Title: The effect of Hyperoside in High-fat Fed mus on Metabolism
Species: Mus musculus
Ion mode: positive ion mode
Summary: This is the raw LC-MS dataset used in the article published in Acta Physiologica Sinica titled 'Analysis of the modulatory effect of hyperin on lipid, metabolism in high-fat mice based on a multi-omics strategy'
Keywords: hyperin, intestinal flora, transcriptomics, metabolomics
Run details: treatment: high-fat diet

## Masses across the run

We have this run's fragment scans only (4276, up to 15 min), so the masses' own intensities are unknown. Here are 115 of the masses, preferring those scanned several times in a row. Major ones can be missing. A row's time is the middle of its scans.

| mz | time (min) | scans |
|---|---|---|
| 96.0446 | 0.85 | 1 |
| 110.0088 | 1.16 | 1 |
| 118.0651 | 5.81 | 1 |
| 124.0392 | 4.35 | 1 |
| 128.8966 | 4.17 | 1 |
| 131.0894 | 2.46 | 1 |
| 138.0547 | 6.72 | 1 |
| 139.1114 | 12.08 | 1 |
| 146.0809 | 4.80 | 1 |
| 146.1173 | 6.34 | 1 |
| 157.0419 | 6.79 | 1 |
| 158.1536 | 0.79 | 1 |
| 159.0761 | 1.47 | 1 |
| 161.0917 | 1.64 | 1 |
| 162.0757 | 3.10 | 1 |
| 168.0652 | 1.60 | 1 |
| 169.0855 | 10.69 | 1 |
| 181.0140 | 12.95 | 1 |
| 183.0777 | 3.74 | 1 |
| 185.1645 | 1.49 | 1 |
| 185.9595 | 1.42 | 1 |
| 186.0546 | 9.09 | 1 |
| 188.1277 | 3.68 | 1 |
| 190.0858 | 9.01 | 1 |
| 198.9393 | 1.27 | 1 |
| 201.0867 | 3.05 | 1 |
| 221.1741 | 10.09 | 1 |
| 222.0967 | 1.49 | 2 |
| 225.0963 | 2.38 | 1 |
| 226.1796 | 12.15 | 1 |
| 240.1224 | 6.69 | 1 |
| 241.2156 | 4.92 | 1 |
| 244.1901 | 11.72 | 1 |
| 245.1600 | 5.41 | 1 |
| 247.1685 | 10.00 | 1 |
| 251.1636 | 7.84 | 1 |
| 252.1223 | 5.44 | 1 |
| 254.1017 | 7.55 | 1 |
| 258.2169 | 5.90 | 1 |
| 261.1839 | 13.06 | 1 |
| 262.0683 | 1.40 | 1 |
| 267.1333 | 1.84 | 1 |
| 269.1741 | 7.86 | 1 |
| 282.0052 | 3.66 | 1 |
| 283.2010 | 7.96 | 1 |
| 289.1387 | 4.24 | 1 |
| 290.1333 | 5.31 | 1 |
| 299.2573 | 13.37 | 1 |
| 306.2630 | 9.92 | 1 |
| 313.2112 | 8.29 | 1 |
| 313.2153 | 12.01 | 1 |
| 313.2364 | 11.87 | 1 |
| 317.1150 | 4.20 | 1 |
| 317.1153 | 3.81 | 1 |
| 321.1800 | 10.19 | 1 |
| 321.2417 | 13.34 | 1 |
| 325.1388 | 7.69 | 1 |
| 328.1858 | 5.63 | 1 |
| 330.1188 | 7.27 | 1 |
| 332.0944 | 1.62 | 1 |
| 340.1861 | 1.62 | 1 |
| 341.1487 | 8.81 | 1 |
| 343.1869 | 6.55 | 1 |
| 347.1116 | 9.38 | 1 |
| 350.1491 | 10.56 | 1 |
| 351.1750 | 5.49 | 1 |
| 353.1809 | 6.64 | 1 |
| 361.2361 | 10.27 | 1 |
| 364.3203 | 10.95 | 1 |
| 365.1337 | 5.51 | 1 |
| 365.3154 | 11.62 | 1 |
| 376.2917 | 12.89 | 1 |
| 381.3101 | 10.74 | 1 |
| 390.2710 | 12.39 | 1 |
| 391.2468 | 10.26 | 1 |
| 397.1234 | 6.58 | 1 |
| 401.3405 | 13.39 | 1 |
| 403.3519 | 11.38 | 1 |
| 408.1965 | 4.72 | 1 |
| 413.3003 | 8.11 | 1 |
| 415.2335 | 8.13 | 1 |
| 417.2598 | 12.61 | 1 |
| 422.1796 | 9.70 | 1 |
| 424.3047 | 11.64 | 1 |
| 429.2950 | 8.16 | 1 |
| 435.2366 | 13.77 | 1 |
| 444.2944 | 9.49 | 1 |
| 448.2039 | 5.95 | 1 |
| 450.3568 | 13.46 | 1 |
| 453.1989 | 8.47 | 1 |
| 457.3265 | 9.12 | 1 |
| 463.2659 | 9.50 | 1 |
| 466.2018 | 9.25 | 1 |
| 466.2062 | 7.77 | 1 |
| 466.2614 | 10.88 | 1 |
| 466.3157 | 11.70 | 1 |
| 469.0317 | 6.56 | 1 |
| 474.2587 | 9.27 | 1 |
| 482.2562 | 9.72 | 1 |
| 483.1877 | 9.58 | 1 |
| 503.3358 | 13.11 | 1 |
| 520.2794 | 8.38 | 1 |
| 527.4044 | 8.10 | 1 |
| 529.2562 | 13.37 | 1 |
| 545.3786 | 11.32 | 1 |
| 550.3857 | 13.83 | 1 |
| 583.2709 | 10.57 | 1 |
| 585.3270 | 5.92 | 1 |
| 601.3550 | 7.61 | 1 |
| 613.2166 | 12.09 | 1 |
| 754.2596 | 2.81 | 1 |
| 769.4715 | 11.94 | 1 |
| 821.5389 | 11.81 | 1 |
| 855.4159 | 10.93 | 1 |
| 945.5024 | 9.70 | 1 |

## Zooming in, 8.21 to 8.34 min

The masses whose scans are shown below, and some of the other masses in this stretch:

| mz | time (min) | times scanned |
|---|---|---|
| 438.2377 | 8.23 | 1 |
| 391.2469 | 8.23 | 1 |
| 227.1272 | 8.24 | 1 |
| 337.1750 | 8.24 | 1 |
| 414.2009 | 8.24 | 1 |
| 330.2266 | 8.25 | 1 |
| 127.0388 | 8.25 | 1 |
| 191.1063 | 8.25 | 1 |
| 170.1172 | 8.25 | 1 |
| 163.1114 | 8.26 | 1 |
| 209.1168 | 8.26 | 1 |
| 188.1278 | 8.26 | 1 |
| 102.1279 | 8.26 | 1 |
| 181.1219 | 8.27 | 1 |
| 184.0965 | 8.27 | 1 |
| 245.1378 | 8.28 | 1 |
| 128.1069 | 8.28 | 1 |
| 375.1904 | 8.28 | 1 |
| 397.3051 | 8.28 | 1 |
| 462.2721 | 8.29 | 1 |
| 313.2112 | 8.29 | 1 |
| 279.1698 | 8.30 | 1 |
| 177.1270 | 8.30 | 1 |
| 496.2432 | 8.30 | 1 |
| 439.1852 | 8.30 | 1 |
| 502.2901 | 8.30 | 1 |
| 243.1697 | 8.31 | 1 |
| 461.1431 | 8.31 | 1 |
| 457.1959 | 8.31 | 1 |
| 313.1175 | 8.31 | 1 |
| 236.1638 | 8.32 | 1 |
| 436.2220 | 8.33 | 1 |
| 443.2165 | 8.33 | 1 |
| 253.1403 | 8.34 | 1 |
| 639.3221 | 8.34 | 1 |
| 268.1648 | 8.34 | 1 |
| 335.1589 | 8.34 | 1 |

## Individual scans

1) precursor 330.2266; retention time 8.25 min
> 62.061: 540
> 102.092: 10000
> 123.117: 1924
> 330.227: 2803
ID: Likely formula C17H31NO5 ([M+H]+, ion C17H32NO5+).
Ranked candidates for C17H31NO5 [M+H]+: 20% CCOC(=O)CCC(=O)OC1CC(C)(C)N(CCO)C(C)(C)C1 (in silico); 3% CCOC(=O)CCC(=O)OC(C)N1C(C)(C)CC(O)CC1(C)C; 77% not listed
Fragment ions: m/z 62.061 C2H8NO+; m/z 102.092 C5H12NO+; m/z 123.117 C9H15+; m/z 330.227 precursor

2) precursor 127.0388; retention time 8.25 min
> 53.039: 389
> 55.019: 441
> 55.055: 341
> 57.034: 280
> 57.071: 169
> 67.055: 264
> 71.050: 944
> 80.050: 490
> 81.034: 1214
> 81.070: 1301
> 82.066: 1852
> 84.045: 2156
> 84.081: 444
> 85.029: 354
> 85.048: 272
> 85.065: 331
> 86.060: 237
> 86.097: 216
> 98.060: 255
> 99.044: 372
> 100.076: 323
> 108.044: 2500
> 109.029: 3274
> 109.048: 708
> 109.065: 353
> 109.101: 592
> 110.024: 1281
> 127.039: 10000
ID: Losses from the precursor: H2O to 109.029, CO to 99.044, CH2O2 to 81.034, C2H2O3 to 53.039. Fragments with one fitting formula: 109.029 C6H5O2+, 99.044 C5H7O2+, 85.029 C4H5O2+, 81.034 C5H5O+. No confident formula. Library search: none.

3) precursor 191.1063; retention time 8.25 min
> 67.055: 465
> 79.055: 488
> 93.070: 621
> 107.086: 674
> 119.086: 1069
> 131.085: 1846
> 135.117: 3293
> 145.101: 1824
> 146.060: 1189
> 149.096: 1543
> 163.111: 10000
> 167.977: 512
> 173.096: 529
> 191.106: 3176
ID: The ion is C12H15O2+.
Fragment ions: m/z 67.055 C5H7+; m/z 79.055 C6H7+; m/z 93.070 C7H9+; m/z 107.086 C8H11+; m/z 119.086 C9H11+; m/z 131.085 C10H11+; m/z 135.117 C10H15+; m/z 145.101 C11H13+; m/z 149.096 C10H13O+; m/z 163.111 C11H15O+; m/z 173.096 C12H13O+; m/z 191.106 precursor

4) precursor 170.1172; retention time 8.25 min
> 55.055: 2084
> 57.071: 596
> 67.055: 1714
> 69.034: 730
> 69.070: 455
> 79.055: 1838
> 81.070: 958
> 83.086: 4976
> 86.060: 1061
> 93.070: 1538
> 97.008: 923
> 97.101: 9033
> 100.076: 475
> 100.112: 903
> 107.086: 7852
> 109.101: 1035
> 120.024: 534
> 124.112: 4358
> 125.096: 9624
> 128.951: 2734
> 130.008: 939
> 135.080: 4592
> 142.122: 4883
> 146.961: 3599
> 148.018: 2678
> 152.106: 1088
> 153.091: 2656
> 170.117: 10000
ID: The ion is C9H16NO2+.
Fragment ions: m/z 55.055 C4H7+; m/z 57.071 C4H9+; m/z 67.055 C5H7+; m/z 69.034 C4H5O+; m/z 69.070 C5H9+; m/z 79.055 C6H7+; m/z 81.070 C6H9+; m/z 83.086 C6H11+; m/z 86.060 C4H8NO+; m/z 93.070 C7H9+; m/z 97.101 C7H13+; m/z 100.076 C5H10NO+; m/z 100.112 C6H14N+; m/z 107.086 C8H11+; m/z 109.101 C8H13+; m/z 124.112 C8H14N+; m/z 125.096 C8H13O+; m/z 135.080 C9H11O+; m/z 142.122 C8H16NO+; m/z 152.106 C9H14NO+; m/z 153.091 C9H13O2+; m/z 170.117 precursor

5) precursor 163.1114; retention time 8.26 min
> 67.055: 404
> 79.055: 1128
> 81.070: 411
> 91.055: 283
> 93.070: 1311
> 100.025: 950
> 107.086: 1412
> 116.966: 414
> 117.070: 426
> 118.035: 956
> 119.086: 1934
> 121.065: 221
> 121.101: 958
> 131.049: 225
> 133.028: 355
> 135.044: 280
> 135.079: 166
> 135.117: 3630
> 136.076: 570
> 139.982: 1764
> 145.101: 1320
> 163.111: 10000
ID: The ion is C11H15O+.
Fragment ions: m/z 67.055 C5H7+; m/z 79.055 C6H7+; m/z 81.070 C6H9+; m/z 91.055 C7H7+; m/z 93.070 C7H9+; m/z 107.086 C8H11+; m/z 117.070 C9H9+; m/z 119.086 C9H11+; m/z 121.065 C8H9O+; m/z 121.101 C9H13+; m/z 135.117 C10H15+; m/z 145.101 C11H13+; m/z 163.111 precursor

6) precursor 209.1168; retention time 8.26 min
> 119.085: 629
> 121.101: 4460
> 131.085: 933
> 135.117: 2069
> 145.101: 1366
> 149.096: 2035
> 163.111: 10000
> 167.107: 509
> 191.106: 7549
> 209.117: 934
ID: Likely formula C12H16O3 ([M+H]+, ion C12H17O3+).
Fragment ions: m/z 119.085 C9H11+; m/z 121.101 C9H13+; m/z 131.085 C10H11+; m/z 135.117 C10H15+; m/z 145.101 C11H13+; m/z 149.096 C10H13O+; m/z 163.111 C11H15O+; m/z 167.107 C10H15O2+; m/z 191.106 C12H15O2+; m/z 209.117 precursor

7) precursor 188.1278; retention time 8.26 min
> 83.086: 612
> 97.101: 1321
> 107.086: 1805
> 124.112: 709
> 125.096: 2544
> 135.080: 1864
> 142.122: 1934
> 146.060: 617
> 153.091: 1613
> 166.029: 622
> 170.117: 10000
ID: [M+H]+ of C9H17NO3; best candidate, uncertain: 9-amino-9-oxononanoic acid, NC(=O)CCCCCCCC(=O)O.
Ranked candidates for C9H17NO3 [M+H]+: 52% 9-amino-9-oxononanoic acid, NC(=O)CCCCCCCC(=O)O; 7% 8-amino-7-oxononanoic acid, CC(N)C(=O)CCCCCC(=O)O; 5% 8-amino-2-methyl-8-oxooctanoic acid, CC(CCCCCC(N)=O)C(=O)O; 36% not listed
Fragment ions: m/z 83.086 C6H11+; m/z 97.101 C7H13+; m/z 107.086 C8H11+; m/z 124.112 C8H14N+; m/z 125.096 C8H13O+; m/z 135.080 C9H11O+; m/z 142.122 C8H16NO+; m/z 153.091 C9H13O2+; m/z 170.117 C9H16NO2+

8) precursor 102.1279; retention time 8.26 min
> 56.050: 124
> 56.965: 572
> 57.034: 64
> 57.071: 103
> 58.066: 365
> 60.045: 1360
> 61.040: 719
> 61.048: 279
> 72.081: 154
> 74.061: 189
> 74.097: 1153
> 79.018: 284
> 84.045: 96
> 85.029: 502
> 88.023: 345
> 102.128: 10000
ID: Likely formula C6H15N ([M+H]+, ion C6H16N+).

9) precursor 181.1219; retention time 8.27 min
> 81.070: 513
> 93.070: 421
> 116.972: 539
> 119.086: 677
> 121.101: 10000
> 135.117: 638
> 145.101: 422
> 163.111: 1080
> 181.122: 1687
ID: The ion is C11H17O2+.
Fragment ions: m/z 81.070 C6H9+; m/z 93.070 C7H9+; m/z 119.086 C9H11+; m/z 121.101 C9H13+; m/z 135.117 C10H15+; m/z 145.101 C11H13+; m/z 163.111 C11H15O+; m/z 181.122 precursor

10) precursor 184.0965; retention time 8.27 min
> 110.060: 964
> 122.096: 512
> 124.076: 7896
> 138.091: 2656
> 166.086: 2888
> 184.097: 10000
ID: Likely formula C9H13NO3 ([M+H]+, ion C9H14NO3+).
Ranked candidates for C9H13NO3 [M+H]+: 7% CC1(C)OC(=O)C2C(=O)NCCC21; 4% O=C(O)CC12CCCN1C(=O)CC2 (in silico); 89% not listed
Fragment ions: m/z 110.060 C6H8NO+; m/z 122.096 C8H12N+; m/z 124.076 C7H10NO+; m/z 138.091 C8H12NO+; m/z 166.086 C9H12NO2+; m/z 184.097 precursor

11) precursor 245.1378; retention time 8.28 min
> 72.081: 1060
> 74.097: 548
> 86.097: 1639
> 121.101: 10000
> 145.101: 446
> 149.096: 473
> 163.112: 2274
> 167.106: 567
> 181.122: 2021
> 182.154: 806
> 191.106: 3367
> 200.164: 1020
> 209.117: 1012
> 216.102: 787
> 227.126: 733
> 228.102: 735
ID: Losses from the precursor: 2 H2O to 209.117, 3 H2O to 191.106, CH2O2 + H2O to 181.122. Fragments with one fitting formula: 121.101 C9H13+, 86.097 C5H12N+, 74.097 C4H12N+. No confident formula. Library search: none.

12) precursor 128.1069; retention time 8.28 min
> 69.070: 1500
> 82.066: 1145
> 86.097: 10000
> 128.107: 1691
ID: The ion is C7H14NO+.
Ranked candidates: 24% 3-Amino-5-methylhexanoic acid, CC(C)CC(N)CC(=O)O as [M+H-H2O]+; 5% 4-butylazetidin-2-one, CCCCC1CC(=O)N1 as [M+H]+; 4% 3-Amino-4-methylhexanoic acid, CCC(C)C(N)CC(=O)O as [M+H-H2O]+; 3% 4-(2-methylpropyl)azetidin-2-one, CC(C)CC1CC(=O)N1 as [M+H]+; 64% not listed
Fragment ions: m/z 69.070 C5H9+; m/z 82.066 C5H8N+; m/z 86.097 C5H12N+; m/z 128.107 precursor

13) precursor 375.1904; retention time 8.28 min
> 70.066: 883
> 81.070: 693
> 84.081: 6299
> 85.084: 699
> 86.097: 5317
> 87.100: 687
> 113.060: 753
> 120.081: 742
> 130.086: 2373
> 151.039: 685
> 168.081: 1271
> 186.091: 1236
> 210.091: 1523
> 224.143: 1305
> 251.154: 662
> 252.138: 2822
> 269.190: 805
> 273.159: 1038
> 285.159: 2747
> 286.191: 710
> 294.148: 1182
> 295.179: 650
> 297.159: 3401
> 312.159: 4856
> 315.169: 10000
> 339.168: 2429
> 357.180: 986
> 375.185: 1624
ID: Likely formula C20H26N2O5 ([M+H]+, ion C20H27N2O5+).
Fragment ions: m/z 70.066 C4H8N+; m/z 81.070 C6H9+; m/z 84.081 C5H10N+; m/z 86.097 C5H12N+; m/z 113.060 C6H9O2+; m/z 120.081 C8H10N+; m/z 130.086 C6H12NO2+; m/z 151.039 C8H7O3+; m/z 168.081 C12H10N+; m/z 186.091 C12H12NO+; m/z 210.091 C14H12NO+; m/z 224.143 C16H18N+; m/z 251.154 C17H19N2+; m/z 252.138 C17H18NO+; m/z 269.190 C19H25O+; m/z 273.159 C16H21N2O2+; m/z 285.159 C17H21N2O2+; m/z 297.159 C18H21N2O2+; m/z 312.159 C19H22NO3+; m/z 315.169 C18H23N2O3+

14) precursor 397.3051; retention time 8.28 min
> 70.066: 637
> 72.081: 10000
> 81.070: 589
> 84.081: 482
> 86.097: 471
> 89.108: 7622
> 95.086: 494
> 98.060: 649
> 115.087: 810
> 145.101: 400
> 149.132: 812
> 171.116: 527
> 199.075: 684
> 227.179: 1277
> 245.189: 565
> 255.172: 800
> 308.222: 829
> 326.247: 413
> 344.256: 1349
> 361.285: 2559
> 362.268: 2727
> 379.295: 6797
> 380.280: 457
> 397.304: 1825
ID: Likely formula C22H40N2O4 ([M+H]+, ion C22H41N2O4+).
Fragment ions: m/z 70.066 C4H8N+; m/z 72.081 C4H10N+; m/z 81.070 C6H9+; m/z 84.081 C5H10N+; m/z 86.097 C5H12N+; m/z 89.108 C4H13N2+; m/z 95.086 C7H11+; m/z 98.060 C5H8NO+; m/z 115.087 C5H11N2O+; m/z 145.101 C11H13+; m/z 149.132 C11H17+; m/z 171.116 C13H15+; m/z 199.075 C13H11O2+; m/z 308.222 C18H30NO3+; m/z 326.247 C22H32NO+; m/z 361.285 C22H37N2O2+; m/z 379.295 C22H39N2O3+; m/z 380.280 C22H38NO4+; m/z 397.304 precursor

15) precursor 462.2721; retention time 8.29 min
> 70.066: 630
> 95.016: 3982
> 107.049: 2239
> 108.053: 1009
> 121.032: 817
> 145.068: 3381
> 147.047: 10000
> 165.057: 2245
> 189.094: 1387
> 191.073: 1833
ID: Fragments with one fitting formula: 107.049 C7H7O+, 70.066 C4H8N+. No confident formula. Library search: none.

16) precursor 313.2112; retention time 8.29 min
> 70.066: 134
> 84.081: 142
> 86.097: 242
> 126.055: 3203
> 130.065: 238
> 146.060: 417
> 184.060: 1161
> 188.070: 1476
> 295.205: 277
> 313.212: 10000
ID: Fragments with one fitting formula: 126.055 C6H8NO2+. No confident formula. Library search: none.

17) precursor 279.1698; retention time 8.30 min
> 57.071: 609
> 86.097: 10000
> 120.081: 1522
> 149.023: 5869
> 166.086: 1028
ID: Likely formula C15H22N2O3 ([M+H]+, ion C15H23N2O3+).
Ranked candidates for C15H22N2O3 [M+H]+: 17% H-Ile-Phe, CCC(C)C(N)C(=O)NC(Cc1ccccc1)C(=O)O; 6% H-Leu-Phe-OH, CC(C)CC(N)C(=O)NC(Cc1ccccc1)C(=O)O; 77% not listed
Fragment ions: m/z 57.071 C4H9+; m/z 86.097 C5H12N+; m/z 120.081 C8H10N+; m/z 149.023 C8H5O3+; m/z 166.086 C9H12NO2+

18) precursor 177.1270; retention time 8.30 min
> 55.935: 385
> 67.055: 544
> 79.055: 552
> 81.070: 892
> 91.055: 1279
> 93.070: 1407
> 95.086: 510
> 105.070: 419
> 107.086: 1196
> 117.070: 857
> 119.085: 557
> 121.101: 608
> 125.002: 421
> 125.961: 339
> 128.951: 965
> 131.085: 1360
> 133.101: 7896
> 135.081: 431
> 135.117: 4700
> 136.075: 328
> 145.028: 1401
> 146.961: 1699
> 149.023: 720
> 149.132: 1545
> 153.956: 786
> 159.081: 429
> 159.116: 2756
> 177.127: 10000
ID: The ion is C12H17O+.
Fragment ions: m/z 67.055 C5H7+; m/z 79.055 C6H7+; m/z 81.070 C6H9+; m/z 91.055 C7H7+; m/z 93.070 C7H9+; m/z 95.086 C7H11+; m/z 105.070 C8H9+; m/z 107.086 C8H11+; m/z 117.070 C9H9+; m/z 119.085 C9H11+; m/z 121.101 C9H13+; m/z 131.085 C10H11+; m/z 133.101 C10H13+; m/z 135.081 C9H11O+; m/z 135.117 C10H15+; m/z 149.132 C11H17+; m/z 159.116 C12H15+; m/z 177.127 precursor

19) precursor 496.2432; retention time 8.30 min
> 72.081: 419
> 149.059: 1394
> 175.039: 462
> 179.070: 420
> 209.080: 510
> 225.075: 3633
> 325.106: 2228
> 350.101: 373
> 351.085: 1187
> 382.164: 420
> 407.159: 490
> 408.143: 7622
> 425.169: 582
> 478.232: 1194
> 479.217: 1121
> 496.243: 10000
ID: Likely formula C27H33N3O6 ([M+H]+, ion C27H34N3O6+).
Ranked candidates for C27H33N3O6 [M+H]+: 7% COc1ccc2cc1Oc1cc(cc(OC)c1O)C=CC(=O)NCCCCNCCCNC(=O)C=C2; 5% COc1cc2ccc1Oc1cc(cc(OC)c1O)C=CC(=O)NCCCCNCCCNC(=O)C=C2 (in silico); 4% COc1c2ccc(c1OC)Oc1cc(ccc1O)C=CC(=O)NCCCNCCCCNC(=O)C=C2; 84% not listed
Fragment ions: m/z 72.081 C4H10N+; m/z 149.059 C9H9O2+; m/z 175.039 C10H7O3+; m/z 179.070 C10H11O3+; m/z 209.080 C11H13O4+; m/z 225.075 C11H13O5+; m/z 325.106 C19H17O5+; m/z 350.101 C20H16NO5+; m/z 351.085 C18H13N3O5+•; m/z 382.164 C22H24NO5+; m/z 407.159 C23H23N2O5+; m/z 408.143 C23H22NO6+; m/z 425.169 C23H25N2O6+; m/z 478.232 C27H32N3O5+; m/z 479.217 C27H31N2O6+; m/z 496.243 precursor

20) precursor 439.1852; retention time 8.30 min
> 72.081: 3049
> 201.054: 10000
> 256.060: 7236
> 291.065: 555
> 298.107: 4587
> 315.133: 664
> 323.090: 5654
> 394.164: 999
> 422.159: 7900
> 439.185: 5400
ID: Ion formula probably C24H27N2O6+.
Fragment ions: m/z 72.081 C4H10N+; m/z 201.054 C12H9O3+; m/z 256.060 C14H10NO4+; m/z 291.065 C18H11O4+; m/z 298.107 C17H16NO4+; m/z 323.090 C19H15O5+; m/z 394.164 C23H24NO5+; m/z 422.159 C24H24NO6+; m/z 439.185 precursor

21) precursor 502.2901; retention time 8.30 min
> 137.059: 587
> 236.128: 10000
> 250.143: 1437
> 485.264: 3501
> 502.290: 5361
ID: Likely formula C27H39N3O6 ([M+H]+, ion C27H40N3O6+). Class: Phenols.
Ranked candidates for C27H39N3O6 [M+H]+: 16% COc1cc(CCC(=O)NCCCCNCCCNC(=O)CCc2ccc(O)c(OC)c2)ccc1O (in silico); 3% COc1ccc(CCC(=O)NCCCCNCCCNC(=O)CCc2ccc(OC)c(O)c2)cc1O (in silico); 81% not listed
Fragment ions: m/z 137.059 C8H9O2+; m/z 236.128 C13H18NO3+; m/z 250.143 C14H20NO3+; m/z 485.264 C27H37N2O6+; m/z 502.290 precursor

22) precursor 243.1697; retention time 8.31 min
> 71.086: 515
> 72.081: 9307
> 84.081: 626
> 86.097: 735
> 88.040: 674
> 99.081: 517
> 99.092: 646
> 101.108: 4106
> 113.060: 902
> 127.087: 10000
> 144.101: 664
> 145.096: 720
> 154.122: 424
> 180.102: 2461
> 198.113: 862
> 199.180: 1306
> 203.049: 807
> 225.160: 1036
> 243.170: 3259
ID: Likely formula C12H22N2O3 ([M+H]+, ion C12H23N2O3+).
Fragment ions: m/z 71.086 C5H11+; m/z 72.081 C4H10N+; m/z 84.081 C5H10N+; m/z 86.097 C5H12N+; m/z 88.040 C3H6NO2+; m/z 99.081 C6H11O+; m/z 99.092 C5H11N2+; m/z 101.108 C5H13N2+; m/z 113.060 C6H9O2+; m/z 127.087 C6H11N2O+; m/z 144.101 C7H14NO2+; m/z 145.096 C6H13N2O2+; m/z 154.122 C9H16NO+; m/z 180.102 C10H14NO2+; m/z 198.113 C10H16NO3+; m/z 199.180 C11H23N2O+; m/z 225.160 C12H21N2O2+; m/z 243.170 precursor

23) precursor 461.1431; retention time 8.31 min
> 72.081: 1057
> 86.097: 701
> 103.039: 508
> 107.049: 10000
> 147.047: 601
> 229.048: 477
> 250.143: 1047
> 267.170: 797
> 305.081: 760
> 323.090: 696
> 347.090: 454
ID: Ion formula probably C23H25O10+.
Fragment ions: m/z 103.039 C4H7O3+; m/z 107.049 C7H7O+; m/z 323.090 C19H15O5+

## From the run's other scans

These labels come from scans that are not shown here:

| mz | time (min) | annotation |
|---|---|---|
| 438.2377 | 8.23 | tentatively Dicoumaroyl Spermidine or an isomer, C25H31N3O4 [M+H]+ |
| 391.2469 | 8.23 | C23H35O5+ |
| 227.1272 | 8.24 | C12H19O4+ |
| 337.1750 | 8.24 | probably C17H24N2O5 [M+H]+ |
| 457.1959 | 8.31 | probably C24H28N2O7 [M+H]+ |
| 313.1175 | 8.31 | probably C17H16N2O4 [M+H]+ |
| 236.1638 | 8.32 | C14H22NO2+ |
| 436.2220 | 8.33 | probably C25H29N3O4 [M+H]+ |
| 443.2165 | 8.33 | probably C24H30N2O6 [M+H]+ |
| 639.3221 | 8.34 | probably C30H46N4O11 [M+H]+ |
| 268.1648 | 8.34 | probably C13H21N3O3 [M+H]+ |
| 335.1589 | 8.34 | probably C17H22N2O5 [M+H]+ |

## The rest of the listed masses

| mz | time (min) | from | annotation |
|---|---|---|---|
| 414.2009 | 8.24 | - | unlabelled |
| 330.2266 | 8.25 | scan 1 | probably C17H31NO5 [M+H]+ |
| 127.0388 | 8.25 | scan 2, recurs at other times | unlabelled (perhaps background, or a peak's tail) |
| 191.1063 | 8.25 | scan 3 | C12H15O2+ |
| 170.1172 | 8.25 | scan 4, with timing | probably [M+H-H2O]+ of the molecule that gives 188.1278 (tentatively 9-amino-9-oxononanoic acid) |
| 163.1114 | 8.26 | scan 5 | C11H15O+ |
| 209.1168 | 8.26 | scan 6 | probably C12H16O3 [M+H]+ |
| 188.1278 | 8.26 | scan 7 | tentatively 9-amino-9-oxononanoic acid, C9H17NO3 [M+H]+ |
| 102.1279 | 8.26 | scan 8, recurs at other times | probably C6H15N [M+H]+ (perhaps background, or a peak's tail) |
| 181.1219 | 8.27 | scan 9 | C11H17O2+ |
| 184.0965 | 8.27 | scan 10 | probably C9H13NO3 [M+H]+ |
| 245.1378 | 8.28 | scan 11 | unlabelled |
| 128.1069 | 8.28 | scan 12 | C7H14NO+ |
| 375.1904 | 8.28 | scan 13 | probably C20H26N2O5 [M+H]+ |
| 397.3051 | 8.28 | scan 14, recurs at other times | probably C22H40N2O4 [M+H]+ (perhaps background, or a peak's tail) |
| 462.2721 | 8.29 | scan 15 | unlabelled |
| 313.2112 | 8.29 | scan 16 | unlabelled |
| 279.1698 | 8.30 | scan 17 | probably C15H22N2O3 [M+H]+ |
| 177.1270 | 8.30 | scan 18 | C12H17O+ |
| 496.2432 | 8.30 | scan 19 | probably C27H33N3O6 [M+H]+ |
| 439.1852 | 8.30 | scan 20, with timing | probably [M+H-H2O]+ of the molecule that gives 457.1959 (C24H28N2O7) |
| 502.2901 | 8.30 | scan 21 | probably C27H39N3O6 [M+H]+ |
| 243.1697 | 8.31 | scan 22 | probably C12H22N2O3 [M+H]+ |
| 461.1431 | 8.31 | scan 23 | tentatively C23H25O10+ |
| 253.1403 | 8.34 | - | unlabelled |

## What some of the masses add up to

- At 8.26 min, 2 masses probably come from one molecule, tentatively 9-amino-9-oxononanoic acid (C9H17NO3): 188.1278 [M+H]+ and 170.1172 [M+H-H2O]+.
- At 8.31 min, 2 masses probably come from one molecule, C24H28N2O7: 457.1959 [M+H]+ and 439.1852 [M+H-H2O]+.